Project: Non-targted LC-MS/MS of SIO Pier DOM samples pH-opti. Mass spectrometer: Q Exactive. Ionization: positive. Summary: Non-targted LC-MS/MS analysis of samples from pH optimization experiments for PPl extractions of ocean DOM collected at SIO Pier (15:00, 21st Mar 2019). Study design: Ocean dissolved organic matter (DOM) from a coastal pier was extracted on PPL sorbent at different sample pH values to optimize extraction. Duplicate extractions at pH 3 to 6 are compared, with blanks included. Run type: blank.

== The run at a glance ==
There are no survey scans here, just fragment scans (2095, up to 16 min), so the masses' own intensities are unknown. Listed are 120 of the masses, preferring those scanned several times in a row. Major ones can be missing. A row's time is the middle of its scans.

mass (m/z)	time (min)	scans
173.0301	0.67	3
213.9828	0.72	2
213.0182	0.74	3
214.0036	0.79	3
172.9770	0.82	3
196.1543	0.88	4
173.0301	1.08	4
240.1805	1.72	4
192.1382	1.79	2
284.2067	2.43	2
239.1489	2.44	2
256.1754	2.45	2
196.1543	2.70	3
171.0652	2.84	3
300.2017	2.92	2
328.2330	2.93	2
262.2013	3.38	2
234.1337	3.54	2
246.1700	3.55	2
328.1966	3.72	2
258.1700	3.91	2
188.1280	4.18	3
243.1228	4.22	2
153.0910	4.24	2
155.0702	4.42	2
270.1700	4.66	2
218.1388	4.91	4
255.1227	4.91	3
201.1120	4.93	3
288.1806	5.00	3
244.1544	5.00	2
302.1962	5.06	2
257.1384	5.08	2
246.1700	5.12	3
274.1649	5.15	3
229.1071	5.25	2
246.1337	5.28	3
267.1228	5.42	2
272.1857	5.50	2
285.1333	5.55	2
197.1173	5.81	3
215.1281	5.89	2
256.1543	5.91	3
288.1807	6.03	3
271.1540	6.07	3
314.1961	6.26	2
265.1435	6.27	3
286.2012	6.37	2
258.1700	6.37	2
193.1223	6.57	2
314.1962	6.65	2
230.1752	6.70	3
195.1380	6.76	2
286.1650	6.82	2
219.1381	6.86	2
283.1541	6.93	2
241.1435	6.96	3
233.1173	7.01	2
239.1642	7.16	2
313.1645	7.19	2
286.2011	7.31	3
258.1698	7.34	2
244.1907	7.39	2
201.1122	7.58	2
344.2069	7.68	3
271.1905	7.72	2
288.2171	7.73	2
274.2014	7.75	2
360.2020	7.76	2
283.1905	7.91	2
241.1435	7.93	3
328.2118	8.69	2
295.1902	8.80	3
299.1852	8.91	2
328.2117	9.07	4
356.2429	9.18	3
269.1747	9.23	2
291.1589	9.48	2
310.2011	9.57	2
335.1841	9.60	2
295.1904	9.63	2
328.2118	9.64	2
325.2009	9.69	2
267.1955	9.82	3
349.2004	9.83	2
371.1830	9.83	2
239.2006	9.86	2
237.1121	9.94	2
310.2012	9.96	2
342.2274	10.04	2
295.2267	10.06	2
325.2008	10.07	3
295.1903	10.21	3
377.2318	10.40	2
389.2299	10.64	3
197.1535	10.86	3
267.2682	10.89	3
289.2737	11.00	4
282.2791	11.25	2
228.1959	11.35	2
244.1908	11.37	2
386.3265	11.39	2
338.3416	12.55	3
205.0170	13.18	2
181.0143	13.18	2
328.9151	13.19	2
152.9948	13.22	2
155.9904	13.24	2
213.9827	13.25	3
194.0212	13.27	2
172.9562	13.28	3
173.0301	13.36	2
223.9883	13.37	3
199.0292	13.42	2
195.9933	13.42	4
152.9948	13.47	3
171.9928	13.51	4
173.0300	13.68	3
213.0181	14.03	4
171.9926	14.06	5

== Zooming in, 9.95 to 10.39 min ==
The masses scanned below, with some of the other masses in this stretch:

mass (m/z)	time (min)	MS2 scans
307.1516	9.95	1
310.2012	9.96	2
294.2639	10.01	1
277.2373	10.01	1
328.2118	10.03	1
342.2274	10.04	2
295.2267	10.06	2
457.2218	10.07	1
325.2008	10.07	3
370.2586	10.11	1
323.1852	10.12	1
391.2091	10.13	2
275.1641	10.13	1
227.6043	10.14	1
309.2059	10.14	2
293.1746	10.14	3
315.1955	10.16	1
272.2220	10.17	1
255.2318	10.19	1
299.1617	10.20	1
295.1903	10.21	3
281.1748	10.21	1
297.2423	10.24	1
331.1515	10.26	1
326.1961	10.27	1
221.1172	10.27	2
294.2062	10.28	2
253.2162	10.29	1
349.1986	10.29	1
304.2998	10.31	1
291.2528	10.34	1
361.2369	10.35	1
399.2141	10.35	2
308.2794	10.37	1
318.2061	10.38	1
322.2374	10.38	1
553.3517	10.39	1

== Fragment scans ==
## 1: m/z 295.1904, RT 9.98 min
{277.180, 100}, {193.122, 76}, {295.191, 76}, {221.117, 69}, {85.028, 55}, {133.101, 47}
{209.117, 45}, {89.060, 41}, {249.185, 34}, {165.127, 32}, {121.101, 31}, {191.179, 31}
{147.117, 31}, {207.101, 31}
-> C17H27O4+; most likely C17H26O4 as [M+H]+. No structure assigned.
Assigned peaks:
- 85.028 = C4H5O2+
- 121.101 = C9H13+
- 133.101 = C10H13+
- 147.117 = C11H15+
- 165.127 = C11H17O+
- 191.179 = C14H23+
- 193.122 = C12H17O2+
- 207.101 = C12H15O3+
- 209.117 = C12H17O3+
- 221.117 = C13H17O3+
- 249.185 = C16H25O2+
- 277.180 = C17H25O3+
- 295.191 = precursor

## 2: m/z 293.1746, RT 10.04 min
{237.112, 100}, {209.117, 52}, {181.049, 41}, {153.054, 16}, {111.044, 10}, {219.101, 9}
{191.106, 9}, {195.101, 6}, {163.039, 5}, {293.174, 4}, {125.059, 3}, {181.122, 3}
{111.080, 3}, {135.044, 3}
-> C17H25O4+; most likely C17H24O4 as [M+H]+. No structure assigned.
Assigned peaks:
- 111.044 = C6H7O2+
- 153.054 = C8H9O3+
- 163.039 = C9H7O3+
- 181.049 = C9H9O4+
- 191.106 = C12H15O2+
- 195.101 = C11H15O3+
- 209.117 = C12H17O3+
- 219.101 = C13H15O3+
- 237.112 = C13H17O4+
- 293.174 = precursor

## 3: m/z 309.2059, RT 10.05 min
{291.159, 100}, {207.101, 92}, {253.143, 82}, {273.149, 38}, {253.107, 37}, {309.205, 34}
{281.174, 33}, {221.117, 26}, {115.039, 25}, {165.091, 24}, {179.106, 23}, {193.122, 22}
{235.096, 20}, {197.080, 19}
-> Composition C18H29O4+; not identified further.
Assigned peaks:
- 115.039 = C5H7O3+
- 165.091 = C10H13O2+
- 179.106 = C11H15O2+
- 193.122 = C12H17O2+
- 197.080 = C10H13O4+
- 207.101 = C12H15O3+
- 221.117 = C13H17O3+
- 253.143 = C14H21O4+
- 281.174 = C16H25O4+
- 309.205 = precursor

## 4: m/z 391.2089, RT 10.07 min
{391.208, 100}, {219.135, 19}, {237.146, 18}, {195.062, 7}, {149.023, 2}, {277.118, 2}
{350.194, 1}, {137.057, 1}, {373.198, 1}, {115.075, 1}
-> Ion formula probably C20H32NaO6+.
Assigned peaks:
- 149.023 = C8H5O3+
- 195.062 = C8H12NaO4+
- 219.135 = C12H20NaO2+
- 237.146 = C12H22NaO3+
- 391.208 = precursor

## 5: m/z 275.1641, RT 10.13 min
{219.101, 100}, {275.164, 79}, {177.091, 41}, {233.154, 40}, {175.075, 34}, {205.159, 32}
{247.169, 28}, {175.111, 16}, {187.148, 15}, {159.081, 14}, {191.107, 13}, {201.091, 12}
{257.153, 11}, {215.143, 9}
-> Composition C17H23O3+; not identified further.
Assigned peaks:
- 159.081 = C11H11O+
- 175.075 = C11H11O2+
- 175.111 = C12H15O+
- 177.091 = C11H13O2+
- 187.148 = C14H19+
- 191.107 = C12H15O2+
- 201.091 = C13H13O2+
- 205.159 = C14H21O+
- 215.143 = C15H19O+
- 219.101 = C13H15O3+
- 233.154 = C15H21O2+
- 247.169 = C16H23O2+
- 257.153 = C17H21O2+
- 275.164 = precursor

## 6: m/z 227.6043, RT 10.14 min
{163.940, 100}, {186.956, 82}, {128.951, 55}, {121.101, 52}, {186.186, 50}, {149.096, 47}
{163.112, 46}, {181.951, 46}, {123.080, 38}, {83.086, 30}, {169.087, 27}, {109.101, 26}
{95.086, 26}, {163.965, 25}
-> Unassigned.

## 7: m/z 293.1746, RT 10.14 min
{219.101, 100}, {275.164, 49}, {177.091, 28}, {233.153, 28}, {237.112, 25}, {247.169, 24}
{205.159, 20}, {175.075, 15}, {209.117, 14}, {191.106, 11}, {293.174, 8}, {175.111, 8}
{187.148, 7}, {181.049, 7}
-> Composition C17H25O4+; not identified further.
Assigned peaks:
- 175.075 = C11H11O2+
- 175.111 = C12H15O+
- 177.091 = C11H13O2+
- 181.049 = C9H9O4+
- 187.148 = C14H19+
- 191.106 = C12H15O2+
- 205.159 = C14H21O+
- 209.117 = C12H17O3+
- 219.101 = C13H15O3+
- 233.153 = C15H21O2+
- 237.112 = C13H17O4+
- 247.169 = C16H23O2+
- 275.164 = C17H23O3+
- 293.174 = precursor

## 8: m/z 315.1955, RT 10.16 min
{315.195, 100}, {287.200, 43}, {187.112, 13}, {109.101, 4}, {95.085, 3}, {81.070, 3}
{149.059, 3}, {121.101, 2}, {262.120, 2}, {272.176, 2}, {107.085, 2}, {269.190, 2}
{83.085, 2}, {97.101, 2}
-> Composition C20H27O3+; not identified further.
Assigned peaks:
- 81.070 = C6H9+
- 95.085 = C7H11+
- 107.085 = C8H11+
- 109.101 = C8H13+
- 121.101 = C9H13+
- 149.059 = C9H9O2+
- 187.112 = C13H15O+
- 287.200 = C19H27O2+
- 315.195 = precursor

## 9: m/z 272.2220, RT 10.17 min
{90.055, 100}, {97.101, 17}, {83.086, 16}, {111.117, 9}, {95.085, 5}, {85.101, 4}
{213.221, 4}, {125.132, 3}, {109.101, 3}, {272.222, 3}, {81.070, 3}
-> [M+H]+ of C15H29NO3; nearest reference C(CCCCCC)CCCCC(=O)NC(C)C(=O)O, or a close isomer. Ambiguous: N-Dodecanoyl-N-methylglycine fits too.
Assigned peaks:
- 81.070 = C6H9+
- 83.086 = C6H11+
- 85.101 = C6H13+
- 90.055 = C3H8NO2+
- 95.085 = C7H11+
- 109.101 = C8H13+
- 272.222 = precursor

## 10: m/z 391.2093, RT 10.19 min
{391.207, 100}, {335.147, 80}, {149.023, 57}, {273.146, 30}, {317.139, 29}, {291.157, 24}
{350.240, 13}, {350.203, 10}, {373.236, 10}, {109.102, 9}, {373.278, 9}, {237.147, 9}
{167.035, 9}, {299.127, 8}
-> Ion formula probably C20H32NaO6+.
Assigned peaks:
- 109.102 = C8H13+
- 149.023 = C8H5O3+
- 237.147 = C12H22NaO3+
- 273.146 = C15H22NaO3+
- 291.157 = C15H24NaO4+
- 335.147 = C16H24NaO6+
- 391.207 = precursor

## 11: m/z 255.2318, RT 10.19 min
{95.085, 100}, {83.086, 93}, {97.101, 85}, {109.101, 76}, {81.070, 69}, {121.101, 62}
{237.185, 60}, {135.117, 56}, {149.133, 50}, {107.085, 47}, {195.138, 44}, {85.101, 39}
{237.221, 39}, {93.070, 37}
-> Composition C16H31O2+; not identified further. Likely class: Fatty Acyls.
Assigned peaks:
- 81.070 = C6H9+
- 83.086 = C6H11+
- 85.101 = C6H13+
- 93.070 = C7H9+
- 95.085 = C7H11+
- 97.101 = C7H13+
- 107.085 = C8H11+
- 109.101 = C8H13+
- 121.101 = C9H13+
- 135.117 = C10H15+
- 237.221 = C16H29O+

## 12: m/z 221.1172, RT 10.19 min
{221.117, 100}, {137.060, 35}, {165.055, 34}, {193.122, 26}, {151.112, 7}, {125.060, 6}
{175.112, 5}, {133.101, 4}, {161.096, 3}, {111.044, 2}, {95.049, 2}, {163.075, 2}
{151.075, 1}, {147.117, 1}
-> Composition C13H17O3+; not identified further.
Assigned peaks:
- 95.049 = C6H7O+
- 111.044 = C6H7O2+
- 125.060 = C7H9O2+
- 133.101 = C10H13+
- 137.060 = C8H9O2+
- 151.112 = C10H15O+
- 161.096 = C11H13O+
- 163.075 = C10H11O2+
- 165.055 = C9H9O3+
- 175.112 = C12H15O+
- 193.122 = C12H17O2+
- 221.117 = precursor

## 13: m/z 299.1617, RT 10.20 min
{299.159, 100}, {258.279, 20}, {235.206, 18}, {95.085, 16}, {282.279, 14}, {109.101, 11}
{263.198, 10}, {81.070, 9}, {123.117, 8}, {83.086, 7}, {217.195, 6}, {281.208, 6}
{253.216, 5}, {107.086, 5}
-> Fragments with one fitting formula: 123.117 C9H15+, 109.101 C8H13+, 107.086 C8H11+, 95.085 C7H11+, 83.086 C6H11+, 81.070 C6H9+.

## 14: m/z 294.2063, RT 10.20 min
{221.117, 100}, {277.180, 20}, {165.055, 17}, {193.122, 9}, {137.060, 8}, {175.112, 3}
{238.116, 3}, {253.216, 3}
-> Composition C17H28NO3+; not identified further.
Assigned peaks:
- 137.060 = C8H9O2+
- 165.055 = C9H9O3+
- 193.122 = C12H17O2+
- 221.117 = C13H17O3+
- 277.180 = C17H25O3+

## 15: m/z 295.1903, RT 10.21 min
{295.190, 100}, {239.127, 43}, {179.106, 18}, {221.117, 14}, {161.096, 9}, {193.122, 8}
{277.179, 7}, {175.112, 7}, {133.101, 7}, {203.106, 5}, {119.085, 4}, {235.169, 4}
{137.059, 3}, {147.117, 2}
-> C17H27O4+; most likely C17H26O4 as [M+H]+. No structure assigned.
Assigned peaks:
- 119.085 = C9H11+
- 133.101 = C10H13+
- 137.059 = C8H9O2+
- 147.117 = C11H15+
- 161.096 = C11H13O+
- 175.112 = C12H15O+
- 179.106 = C11H15O2+
- 193.122 = C12H17O2+
- 221.117 = C13H17O3+
- 235.169 = C15H23O2+
- 239.127 = C13H19O4+
- 277.179 = C17H25O3+
- 295.190 = precursor
Possible structures for C17H26O4 [M+H]+ (probability):
- CC(C)COC(=O)C1C2CC3C1OC(=O)C3(C)C2C(C)C, p=0.05
- CC(C)COC(=O)C1C2CC3C(C(=O)OC31C)C2C(C)C, p=0.04
- CC(C)CC12CCC3C(C)CCC4CC(=O)OC(O1)C43O2, p=0.04
- not listed, p=0.87

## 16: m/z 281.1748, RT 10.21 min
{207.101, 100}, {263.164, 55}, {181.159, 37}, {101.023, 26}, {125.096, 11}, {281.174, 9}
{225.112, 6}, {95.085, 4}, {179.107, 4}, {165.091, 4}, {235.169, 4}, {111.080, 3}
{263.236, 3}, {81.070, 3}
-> Composition C16H25O4+; not identified further.
Assigned peaks:
- 95.085 = C7H11+
- 101.023 = C4H5O3+
- 125.096 = C8H13O+
- 179.107 = C11H15O2+
- 181.159 = C12H21O+
- 207.101 = C12H15O3+
- 225.112 = C12H17O4+
- 263.164 = C16H23O3+
- 281.174 = precursor

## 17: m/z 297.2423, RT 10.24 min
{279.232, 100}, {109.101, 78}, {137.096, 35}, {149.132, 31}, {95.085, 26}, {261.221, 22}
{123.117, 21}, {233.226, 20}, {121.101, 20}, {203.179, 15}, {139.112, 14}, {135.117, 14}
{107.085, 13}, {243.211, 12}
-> C18H33O3+; most likely C18H32O3 as [M+H]+. No structure assigned.
Assigned peaks:
- 95.085 = C7H11+
- 107.085 = C8H11+
- 109.101 = C8H13+
- 121.101 = C9H13+
- 123.117 = C9H15+
- 135.117 = C10H15+
- 137.096 = C9H13O+
- 139.112 = C9H15O+
- 149.132 = C11H17+
- 203.179 = C15H23+
- 233.226 = C17H29+
- 243.211 = C18H27+
- 261.221 = C18H29O+
- 279.232 = C18H31O2+

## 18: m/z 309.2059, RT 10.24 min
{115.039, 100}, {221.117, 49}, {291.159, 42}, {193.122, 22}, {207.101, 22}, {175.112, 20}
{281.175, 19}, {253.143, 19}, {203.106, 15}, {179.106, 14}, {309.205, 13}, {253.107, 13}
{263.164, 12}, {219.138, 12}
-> C18H29O4+; most likely C18H28O4 as [M+H]+. No structure assigned.
Assigned peaks:
- 115.039 = C5H7O3+
- 175.112 = C12H15O+
- 179.106 = C11H15O2+
- 193.122 = C12H17O2+
- 207.101 = C12H15O3+
- 219.138 = C14H19O2+
- 221.117 = C13H17O3+
- 253.143 = C14H21O4+
- 263.164 = C16H23O3+
- 281.175 = C16H25O4+
- 309.205 = precursor

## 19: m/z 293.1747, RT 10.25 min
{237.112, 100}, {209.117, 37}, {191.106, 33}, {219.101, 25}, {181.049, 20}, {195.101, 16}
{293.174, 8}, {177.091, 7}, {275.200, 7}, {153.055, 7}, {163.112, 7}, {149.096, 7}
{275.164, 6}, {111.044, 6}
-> C17H25O4+; most likely C17H24O4 as [M+H]+. No structure assigned.
Assigned peaks:
- 111.044 = C6H7O2+
- 149.096 = C10H13O+
- 153.055 = C8H9O3+
- 163.112 = C11H15O+
- 177.091 = C11H13O2+
- 181.049 = C9H9O4+
- 191.106 = C12H15O2+
- 195.101 = C11H15O3+
- 209.117 = C12H17O3+
- 219.101 = C13H15O3+
- 237.112 = C13H17O4+
- 275.164 = C17H23O3+
- 293.174 = precursor

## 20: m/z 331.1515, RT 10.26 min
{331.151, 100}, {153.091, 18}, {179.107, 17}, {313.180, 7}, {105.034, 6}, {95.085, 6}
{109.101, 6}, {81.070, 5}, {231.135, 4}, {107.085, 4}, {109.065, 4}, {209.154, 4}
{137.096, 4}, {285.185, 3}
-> C17H24NaO5+; most likely C17H24O5 as [M+Na]+. No structure assigned. Another ion of the same compound would help confirm this.
Assigned peaks:
- 81.070 = C6H9+
- 95.085 = C7H11+
- 105.034 = C7H5O+
- 107.085 = C8H11+
- 109.065 = C7H9O+
- 109.101 = C8H13+
- 137.096 = C9H13O+
- 153.091 = C9H13O2+
- 179.107 = C11H15O2+
- 209.154 = C13H21O2+
- 231.135 = C13H20NaO2+
- 331.151 = precursor

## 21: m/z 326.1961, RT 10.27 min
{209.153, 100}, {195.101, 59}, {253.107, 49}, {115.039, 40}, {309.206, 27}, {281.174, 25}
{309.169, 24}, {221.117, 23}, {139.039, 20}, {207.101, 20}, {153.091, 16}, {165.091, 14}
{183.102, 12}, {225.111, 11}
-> Elutes with scan 20, and the two masses fit one molecule, C17H24O5, as [M+Na]+ there and [M+NH4]+ here. So this ion is probably C17H28NO5+.
Assigned peaks:
- 115.039 = C5H7O3+
- 139.039 = C7H7O3+
- 153.091 = C9H13O2+
- 165.091 = C10H13O2+
- 183.102 = C10H15O3+
- 195.101 = C11H15O3+
- 207.101 = C12H15O3+
- 209.153 = C13H21O2+
- 221.117 = C13H17O3+
- 225.111 = C12H17O4+
- 253.107 = C13H17O5+
- 281.174 = C16H25O4+
- 309.169 = C17H25O5+

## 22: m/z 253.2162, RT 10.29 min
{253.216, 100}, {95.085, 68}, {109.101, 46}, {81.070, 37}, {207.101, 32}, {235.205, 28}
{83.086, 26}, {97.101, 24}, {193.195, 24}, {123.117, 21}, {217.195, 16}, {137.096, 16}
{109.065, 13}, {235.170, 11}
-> Composition C16H29O2+; not identified further. Likely class: Fatty Acyls.
Assigned peaks:
- 81.070 = C6H9+
- 83.086 = C6H11+
- 95.085 = C7H11+
- 97.101 = C7H13+
- 109.065 = C7H9O+
- 109.101 = C8H13+
- 123.117 = C9H15+
- 137.096 = C9H13O+
- 193.195 = C14H25+
- 217.195 = C16H25+
- 235.205 = C16H27O+
- 253.216 = precursor

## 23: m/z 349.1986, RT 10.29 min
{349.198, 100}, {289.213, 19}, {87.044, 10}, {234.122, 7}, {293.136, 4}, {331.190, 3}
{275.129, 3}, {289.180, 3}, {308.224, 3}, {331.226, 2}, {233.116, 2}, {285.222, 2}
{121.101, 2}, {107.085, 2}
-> Ion formula probably C18H30NaO5+. Another ion of the same compound would help confirm this.
Assigned peaks:
- 87.044 = C4H7O2+
- 107.085 = C8H11+
- 121.101 = C9H13+
- 289.180 = C18H25O3+
- 293.136 = C14H22NaO5+
- 349.198 = precursor

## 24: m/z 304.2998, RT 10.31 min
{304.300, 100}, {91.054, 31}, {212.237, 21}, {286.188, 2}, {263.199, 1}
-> Composition C21H38N+; not identified further. Likely class: Benzene and substituted derivatives.
Assigned peaks:
- 91.054 = C7H7+
- 212.237 = C14H30N+
- 304.300 = precursor

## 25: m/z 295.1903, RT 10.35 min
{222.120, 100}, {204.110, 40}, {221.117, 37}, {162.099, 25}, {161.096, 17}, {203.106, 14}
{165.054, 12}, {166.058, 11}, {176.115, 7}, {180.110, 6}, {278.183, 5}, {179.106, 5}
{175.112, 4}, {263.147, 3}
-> C17H27O4+; most likely C17H26O4 as [M+H]+. No structure assigned. Much of the strong signal is not assigned to this ion.

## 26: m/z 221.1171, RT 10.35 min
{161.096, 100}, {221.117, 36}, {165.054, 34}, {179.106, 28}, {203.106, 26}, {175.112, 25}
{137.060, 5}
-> Composition C13H17O3+; not identified further.
Assigned peaks:
- 137.060 = C8H9O2+
- 161.096 = C11H13O+
- 165.054 = C9H9O3+
- 175.112 = C12H15O+
- 179.106 = C11H15O2+
- 203.106 = C13H15O2+
- 221.117 = precursor

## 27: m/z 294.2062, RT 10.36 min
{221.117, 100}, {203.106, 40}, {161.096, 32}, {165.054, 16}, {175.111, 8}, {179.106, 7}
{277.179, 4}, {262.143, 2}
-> Composition C17H28NO3+; not identified further.
Assigned peaks:
- 161.096 = C11H13O+
- 165.054 = C9H9O3+
- 175.111 = C12H15O+
- 179.106 = C11H15O2+
- 221.117 = C13H17O3+
- 277.179 = C17H25O3+

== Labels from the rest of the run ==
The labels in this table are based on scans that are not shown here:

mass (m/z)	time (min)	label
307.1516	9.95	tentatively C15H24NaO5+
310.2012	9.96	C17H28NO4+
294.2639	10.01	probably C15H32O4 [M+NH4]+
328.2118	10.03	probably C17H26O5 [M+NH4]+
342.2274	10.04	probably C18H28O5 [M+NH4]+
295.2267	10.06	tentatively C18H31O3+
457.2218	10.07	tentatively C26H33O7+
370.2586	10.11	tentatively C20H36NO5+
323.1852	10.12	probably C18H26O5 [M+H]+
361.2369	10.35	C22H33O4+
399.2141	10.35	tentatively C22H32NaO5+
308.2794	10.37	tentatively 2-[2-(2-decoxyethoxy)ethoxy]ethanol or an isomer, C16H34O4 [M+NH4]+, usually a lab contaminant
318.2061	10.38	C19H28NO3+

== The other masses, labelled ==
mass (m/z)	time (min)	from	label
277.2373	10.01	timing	probably [M+H]+ of the molecule that gives 294.2639 (C15H32O4)
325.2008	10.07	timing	probably [M+H]+ of the molecule that gives 342.2274 (C18H28O5)
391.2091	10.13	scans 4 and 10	tentatively C20H32NaO6+
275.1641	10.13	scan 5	C17H23O3+
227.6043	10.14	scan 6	no label
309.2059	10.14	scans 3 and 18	probably C18H28O4 [M+H]+
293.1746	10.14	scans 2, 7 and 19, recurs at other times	probably C17H24O4 [M+H]+ (perhaps background, or a peak's tail)
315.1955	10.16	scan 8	C20H27O3+
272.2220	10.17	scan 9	tentatively CCCCCCCCCCCC(=O)NC(C)C(=O)O or an isomer, C15H29NO3 [M+H]+
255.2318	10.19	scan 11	C16H31O2+
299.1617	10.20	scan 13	no label
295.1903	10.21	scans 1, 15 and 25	probably C17H26O4 [M+H]+
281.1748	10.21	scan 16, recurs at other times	C16H25O4+ (perhaps background, or a peak's tail)
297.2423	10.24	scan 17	probably C18H32O3 [M+H]+
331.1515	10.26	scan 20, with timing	probably [M+Na]+ of the molecule that gives 326.1961 (C17H24O5)
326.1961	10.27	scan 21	probably C17H24O5 [M+NH4]+
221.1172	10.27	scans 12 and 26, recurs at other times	C13H17O3+ (perhaps background, or a peak's tail)
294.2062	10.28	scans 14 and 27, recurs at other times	C17H28NO3+ (perhaps background, or a peak's tail)
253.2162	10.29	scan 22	C16H29O2+
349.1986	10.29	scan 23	tentatively C18H30NaO5+
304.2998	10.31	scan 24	C21H38N+
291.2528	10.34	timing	probably [M+H]+ of the molecule that gives 308.2794 (tentatively 2-[2-(2-decoxyethoxy)ethoxy]ethanol or an isomer), usually a lab contaminant
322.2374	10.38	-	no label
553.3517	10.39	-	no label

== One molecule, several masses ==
- At 10.01 min, 2 masses probably come from one molecule, C15H32O4: 294.2639 [M+NH4]+ and 277.2373 [M+H]+.
- At 10.04 min, 2 masses probably come from one molecule, C18H28O5: 342.2274 [M+NH4]+ and 325.2008 [M+H]+.
- At 10.27 min, 2 masses probably come from one molecule, C17H24O5: 326.1961 [M+NH4]+ and 331.1515 [M+Na]+.
- At 10.37 min, 2 masses probably come from one molecule, tentatively 2-[2-(2-decoxyethoxy)ethoxy]ethanol or an isomer (C16H34O4), usually a lab contaminant: 308.2794 [M+NH4]+ and 291.2528 [M+H]+.